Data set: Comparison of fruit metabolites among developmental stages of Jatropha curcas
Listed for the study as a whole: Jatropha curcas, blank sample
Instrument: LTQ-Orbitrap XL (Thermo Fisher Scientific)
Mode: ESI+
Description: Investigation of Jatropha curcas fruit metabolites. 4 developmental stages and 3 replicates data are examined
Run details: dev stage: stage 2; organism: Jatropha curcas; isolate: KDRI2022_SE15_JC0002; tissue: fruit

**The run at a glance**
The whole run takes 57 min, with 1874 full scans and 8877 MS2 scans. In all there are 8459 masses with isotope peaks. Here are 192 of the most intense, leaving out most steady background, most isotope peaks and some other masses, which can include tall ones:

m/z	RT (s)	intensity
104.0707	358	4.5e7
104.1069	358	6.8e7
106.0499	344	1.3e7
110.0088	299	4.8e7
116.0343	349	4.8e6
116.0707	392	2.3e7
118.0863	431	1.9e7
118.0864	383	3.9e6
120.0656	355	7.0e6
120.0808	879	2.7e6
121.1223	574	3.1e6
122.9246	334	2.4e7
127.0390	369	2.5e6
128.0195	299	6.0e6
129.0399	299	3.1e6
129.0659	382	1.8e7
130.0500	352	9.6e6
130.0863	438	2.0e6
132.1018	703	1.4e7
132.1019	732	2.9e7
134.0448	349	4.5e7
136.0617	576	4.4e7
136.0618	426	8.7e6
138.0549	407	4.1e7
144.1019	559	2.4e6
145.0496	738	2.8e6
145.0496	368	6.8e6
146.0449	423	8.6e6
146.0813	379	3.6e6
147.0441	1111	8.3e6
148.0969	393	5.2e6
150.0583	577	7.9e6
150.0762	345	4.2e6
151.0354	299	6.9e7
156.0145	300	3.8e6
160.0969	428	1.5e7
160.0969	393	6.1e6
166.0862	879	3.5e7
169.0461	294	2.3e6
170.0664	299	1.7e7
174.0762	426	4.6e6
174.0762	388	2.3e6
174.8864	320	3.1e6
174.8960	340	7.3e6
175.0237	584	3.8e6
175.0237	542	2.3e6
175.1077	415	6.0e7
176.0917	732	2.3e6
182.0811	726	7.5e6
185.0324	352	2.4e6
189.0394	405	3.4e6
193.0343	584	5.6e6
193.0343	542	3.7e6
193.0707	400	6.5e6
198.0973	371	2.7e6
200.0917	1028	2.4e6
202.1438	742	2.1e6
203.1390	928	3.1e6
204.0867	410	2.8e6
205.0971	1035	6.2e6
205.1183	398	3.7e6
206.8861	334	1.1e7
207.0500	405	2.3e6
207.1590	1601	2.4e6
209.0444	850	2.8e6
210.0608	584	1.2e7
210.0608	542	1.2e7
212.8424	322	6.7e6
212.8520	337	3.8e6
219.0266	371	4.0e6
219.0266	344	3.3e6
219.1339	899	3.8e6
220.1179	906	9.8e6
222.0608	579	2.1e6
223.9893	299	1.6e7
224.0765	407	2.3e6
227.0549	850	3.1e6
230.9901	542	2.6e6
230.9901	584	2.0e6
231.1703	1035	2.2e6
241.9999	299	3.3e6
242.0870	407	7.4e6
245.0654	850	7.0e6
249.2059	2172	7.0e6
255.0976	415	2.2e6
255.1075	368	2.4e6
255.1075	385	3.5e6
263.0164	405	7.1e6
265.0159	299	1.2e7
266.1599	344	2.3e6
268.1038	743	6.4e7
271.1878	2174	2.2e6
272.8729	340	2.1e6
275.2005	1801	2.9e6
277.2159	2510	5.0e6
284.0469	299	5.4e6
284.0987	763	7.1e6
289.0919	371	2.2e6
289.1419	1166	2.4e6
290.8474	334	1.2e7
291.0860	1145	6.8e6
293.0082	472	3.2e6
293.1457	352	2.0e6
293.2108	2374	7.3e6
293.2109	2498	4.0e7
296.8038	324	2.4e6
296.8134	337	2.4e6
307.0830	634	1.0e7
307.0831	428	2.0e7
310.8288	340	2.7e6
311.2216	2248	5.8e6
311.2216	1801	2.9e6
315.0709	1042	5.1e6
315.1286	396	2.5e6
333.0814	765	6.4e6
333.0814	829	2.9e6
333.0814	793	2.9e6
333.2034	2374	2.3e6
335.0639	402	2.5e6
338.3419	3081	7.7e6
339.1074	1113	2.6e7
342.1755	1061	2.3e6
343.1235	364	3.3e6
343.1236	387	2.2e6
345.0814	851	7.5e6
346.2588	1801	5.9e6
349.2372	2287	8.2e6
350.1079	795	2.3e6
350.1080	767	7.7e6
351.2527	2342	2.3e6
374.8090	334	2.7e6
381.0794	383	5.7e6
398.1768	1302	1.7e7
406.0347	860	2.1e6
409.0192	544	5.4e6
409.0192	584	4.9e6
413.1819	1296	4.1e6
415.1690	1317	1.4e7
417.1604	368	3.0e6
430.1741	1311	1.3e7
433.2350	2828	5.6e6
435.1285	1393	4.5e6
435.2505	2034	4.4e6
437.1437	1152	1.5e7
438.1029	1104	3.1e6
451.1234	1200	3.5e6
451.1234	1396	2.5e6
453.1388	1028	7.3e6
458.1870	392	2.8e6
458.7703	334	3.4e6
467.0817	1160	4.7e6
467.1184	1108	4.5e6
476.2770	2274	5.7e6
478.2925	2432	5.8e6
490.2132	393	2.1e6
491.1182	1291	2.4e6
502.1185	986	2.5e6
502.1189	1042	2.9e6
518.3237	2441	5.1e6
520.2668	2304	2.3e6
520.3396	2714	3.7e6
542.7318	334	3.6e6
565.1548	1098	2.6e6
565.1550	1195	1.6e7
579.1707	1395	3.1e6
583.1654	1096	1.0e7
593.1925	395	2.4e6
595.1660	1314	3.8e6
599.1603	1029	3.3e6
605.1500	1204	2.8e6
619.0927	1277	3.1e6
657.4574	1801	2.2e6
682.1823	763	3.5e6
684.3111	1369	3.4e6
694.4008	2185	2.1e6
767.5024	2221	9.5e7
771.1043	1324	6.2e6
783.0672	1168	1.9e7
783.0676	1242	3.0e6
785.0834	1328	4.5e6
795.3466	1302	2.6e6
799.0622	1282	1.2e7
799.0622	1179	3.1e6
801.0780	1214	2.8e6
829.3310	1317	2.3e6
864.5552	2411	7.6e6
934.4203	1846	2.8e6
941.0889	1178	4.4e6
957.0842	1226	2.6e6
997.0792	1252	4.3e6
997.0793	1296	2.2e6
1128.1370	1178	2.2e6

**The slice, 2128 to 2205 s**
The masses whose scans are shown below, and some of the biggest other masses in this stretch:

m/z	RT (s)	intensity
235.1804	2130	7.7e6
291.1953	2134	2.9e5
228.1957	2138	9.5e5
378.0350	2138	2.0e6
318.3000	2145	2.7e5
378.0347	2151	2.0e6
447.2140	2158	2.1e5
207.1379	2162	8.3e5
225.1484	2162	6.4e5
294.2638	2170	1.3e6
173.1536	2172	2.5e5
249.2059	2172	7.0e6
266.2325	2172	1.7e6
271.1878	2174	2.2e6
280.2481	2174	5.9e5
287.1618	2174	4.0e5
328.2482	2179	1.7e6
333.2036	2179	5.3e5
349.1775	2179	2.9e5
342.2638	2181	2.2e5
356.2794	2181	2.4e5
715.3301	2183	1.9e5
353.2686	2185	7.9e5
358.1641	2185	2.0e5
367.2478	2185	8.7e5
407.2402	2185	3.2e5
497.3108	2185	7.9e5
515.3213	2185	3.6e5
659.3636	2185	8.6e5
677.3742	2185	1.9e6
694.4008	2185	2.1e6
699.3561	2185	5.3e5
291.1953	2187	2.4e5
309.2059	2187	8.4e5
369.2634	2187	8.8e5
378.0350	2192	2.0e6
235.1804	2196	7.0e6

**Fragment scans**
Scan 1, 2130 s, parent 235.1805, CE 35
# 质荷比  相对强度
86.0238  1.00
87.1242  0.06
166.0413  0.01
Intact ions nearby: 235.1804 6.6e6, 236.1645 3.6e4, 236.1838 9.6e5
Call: Best ion formula, uncertain: C14H23N2O+. Much of the strong signal is not assigned to this ion.

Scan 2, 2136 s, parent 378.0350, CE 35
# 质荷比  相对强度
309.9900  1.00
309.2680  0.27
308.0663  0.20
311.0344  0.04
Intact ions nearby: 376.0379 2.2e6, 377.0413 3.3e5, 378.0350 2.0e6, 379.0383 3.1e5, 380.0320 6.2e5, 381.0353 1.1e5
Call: Likely inorganic or metal-containing ion. A better scan would help confirm this. Confidence 0.78.

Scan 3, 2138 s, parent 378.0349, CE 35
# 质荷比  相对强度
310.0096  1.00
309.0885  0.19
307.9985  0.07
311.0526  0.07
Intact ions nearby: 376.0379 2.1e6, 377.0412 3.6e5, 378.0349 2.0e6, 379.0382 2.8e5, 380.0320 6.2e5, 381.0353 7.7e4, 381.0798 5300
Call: Likely inorganic or metal-containing ion. A better scan would help confirm this. Confidence 0.78.

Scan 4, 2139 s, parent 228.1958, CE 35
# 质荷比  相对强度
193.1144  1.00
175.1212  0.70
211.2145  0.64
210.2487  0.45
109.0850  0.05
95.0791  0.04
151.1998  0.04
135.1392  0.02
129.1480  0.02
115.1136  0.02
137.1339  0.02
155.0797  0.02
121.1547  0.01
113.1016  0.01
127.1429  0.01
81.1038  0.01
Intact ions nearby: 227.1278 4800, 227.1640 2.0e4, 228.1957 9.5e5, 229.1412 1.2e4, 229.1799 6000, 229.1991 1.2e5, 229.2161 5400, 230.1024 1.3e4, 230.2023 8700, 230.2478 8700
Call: Best ion formula, uncertain: C13H26NO2+. A better scan would help confirm this. Much of the strong signal is not assigned to this ion.

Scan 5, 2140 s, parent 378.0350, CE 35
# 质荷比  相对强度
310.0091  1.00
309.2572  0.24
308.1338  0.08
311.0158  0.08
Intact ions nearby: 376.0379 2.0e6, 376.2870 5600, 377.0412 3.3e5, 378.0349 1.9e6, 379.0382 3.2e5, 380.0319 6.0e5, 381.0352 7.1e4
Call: Likely inorganic or metal-containing ion. A better scan would help confirm this. Confidence 0.78.

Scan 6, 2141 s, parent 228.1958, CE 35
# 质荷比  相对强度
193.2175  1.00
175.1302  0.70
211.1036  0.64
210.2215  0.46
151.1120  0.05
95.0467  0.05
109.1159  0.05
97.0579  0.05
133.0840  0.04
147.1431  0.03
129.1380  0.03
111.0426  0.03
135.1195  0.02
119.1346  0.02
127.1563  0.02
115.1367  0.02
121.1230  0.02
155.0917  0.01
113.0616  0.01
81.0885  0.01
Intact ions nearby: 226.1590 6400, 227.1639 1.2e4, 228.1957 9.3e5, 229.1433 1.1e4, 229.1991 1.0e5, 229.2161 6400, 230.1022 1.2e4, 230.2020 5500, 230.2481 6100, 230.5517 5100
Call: Best ion formula, uncertain: C13H26NO2+. A better scan would help confirm this. Much of the strong signal is not assigned to this ion.

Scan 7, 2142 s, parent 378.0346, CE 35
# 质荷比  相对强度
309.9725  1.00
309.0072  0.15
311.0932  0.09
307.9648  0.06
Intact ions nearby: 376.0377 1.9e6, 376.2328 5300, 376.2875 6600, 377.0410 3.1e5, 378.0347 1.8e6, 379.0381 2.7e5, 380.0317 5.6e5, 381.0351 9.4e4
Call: Likely inorganic or metal-containing ion. Confidence 0.65.

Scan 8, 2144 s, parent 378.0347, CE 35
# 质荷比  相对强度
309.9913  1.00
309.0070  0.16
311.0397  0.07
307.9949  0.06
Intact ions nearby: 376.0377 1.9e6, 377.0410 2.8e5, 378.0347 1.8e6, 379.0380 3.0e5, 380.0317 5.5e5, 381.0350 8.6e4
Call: Likely inorganic or metal-containing ion. A better scan would help confirm this. Confidence 0.78.

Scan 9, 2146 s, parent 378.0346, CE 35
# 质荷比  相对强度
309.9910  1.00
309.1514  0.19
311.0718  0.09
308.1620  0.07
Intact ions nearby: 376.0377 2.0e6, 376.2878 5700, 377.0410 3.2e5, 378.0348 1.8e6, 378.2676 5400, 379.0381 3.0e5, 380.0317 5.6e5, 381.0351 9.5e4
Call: Likely inorganic or metal-containing ion. A better scan would help confirm this. Confidence 0.78.

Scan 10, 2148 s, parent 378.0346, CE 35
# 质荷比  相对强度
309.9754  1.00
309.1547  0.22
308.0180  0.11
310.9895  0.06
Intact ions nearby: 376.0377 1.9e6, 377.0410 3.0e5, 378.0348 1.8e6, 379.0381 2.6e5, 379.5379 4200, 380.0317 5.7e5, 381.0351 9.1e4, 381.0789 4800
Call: Likely inorganic or metal-containing ion. A better scan would help confirm this. Confidence 0.78.

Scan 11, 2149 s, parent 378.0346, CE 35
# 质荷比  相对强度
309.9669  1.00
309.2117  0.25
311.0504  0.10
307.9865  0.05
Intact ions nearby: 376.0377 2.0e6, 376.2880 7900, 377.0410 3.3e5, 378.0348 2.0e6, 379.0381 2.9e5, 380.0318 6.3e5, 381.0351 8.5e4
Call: Likely inorganic or metal-containing ion. A better scan would help confirm this. Confidence 0.78.

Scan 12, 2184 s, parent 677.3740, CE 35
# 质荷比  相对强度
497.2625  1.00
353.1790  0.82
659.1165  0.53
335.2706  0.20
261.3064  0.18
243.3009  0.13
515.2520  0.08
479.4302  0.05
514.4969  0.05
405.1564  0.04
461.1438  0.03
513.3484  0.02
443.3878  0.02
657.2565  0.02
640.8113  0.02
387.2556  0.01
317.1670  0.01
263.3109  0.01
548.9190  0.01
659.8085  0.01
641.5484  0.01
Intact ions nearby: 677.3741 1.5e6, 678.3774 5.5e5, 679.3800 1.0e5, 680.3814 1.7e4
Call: Best ion formula, uncertain: C33H57O14+. A better scan would help confirm this. Confidence 0.77.
Peak assignments:
- 335.2706 C25H35+
- 353.1790 C15H29O9+
- 405.1564 C14H29O13+
- 497.2625 C22H41O12+
- 515.2520 C25H39O11+

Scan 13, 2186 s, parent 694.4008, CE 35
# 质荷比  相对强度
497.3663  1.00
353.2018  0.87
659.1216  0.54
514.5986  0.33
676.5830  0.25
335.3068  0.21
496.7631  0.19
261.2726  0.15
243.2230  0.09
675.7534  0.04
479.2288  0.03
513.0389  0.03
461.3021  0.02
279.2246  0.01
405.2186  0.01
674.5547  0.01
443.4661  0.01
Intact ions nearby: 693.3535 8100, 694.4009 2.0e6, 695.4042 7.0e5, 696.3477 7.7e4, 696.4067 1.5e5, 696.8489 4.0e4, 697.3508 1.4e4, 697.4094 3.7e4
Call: Appears at about the same time as scan 12, and together they fit one molecule, C33H56O14, as [M+H]+ there and [M+NH4]+ here. So this ion is probably C33H60NO14+.

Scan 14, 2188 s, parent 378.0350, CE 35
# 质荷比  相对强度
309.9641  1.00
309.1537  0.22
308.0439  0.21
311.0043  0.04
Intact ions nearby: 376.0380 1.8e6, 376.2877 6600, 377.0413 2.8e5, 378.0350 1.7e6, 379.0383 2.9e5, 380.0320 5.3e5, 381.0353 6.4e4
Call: Likely inorganic or metal-containing ion. A better scan would help confirm this. Confidence 0.78.

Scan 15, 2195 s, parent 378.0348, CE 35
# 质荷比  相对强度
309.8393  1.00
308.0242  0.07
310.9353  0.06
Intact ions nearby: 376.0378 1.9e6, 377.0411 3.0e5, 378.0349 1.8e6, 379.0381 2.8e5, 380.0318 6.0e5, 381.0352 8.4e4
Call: Likely inorganic or metal-containing ion. A better scan would help confirm this. Confidence 0.78.

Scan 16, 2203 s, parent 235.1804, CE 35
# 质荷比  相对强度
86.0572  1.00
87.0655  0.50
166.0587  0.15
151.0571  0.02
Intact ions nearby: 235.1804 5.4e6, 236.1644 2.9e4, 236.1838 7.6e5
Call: Best ion formula, uncertain: C14H23N2O+. Much of the strong signal is not assigned to this ion.

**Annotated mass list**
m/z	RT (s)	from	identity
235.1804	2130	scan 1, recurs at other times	tentatively C14H23N2O+ (the spectrum may be mixed) (perhaps background, or a peak's tail)
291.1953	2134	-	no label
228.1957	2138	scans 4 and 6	tentatively C13H26NO2+ (the spectrum may be mixed)
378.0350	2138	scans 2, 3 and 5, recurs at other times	probably an inorganic or metal-containing ion (perhaps background, or a peak's tail)
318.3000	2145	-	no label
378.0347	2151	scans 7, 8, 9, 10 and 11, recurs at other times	probably an inorganic or metal-containing ion (perhaps background, or a peak's tail)
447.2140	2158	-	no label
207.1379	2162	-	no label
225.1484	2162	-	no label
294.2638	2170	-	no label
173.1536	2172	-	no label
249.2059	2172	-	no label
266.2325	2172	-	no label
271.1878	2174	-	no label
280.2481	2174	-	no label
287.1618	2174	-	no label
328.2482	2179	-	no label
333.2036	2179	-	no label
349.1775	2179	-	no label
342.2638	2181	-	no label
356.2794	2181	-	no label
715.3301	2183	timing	probably [M+K]+ of the molecule that gives 694.4008 (tentatively C33H56O14)
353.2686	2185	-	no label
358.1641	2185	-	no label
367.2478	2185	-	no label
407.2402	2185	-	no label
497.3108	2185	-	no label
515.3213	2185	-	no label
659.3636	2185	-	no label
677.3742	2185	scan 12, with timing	probably [M+H]+ of the molecule that gives 694.4008 (tentatively C33H56O14)
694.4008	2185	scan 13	tentatively C33H60NO14+, which with 677.3742, 699.3561 and 715.3301 fits [M+NH4]+ of C33H56O14
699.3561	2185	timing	probably [M+Na]+ of the molecule that gives 694.4008 (tentatively C33H56O14)
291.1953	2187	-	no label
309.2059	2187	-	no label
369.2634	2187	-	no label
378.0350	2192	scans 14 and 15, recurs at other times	probably an inorganic or metal-containing ion (perhaps background, or a peak's tail)
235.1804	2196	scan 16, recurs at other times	tentatively C14H23N2O+ (the spectrum may be mixed) (perhaps background, or a peak's tail)

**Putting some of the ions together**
- At 2185 s, 4 masses probably come from one molecule, C33H56O14: 694.4008 [M+NH4]+, 677.3742 [M+H]+, 699.3561 [M+Na]+ and 715.3301 [M+K]+.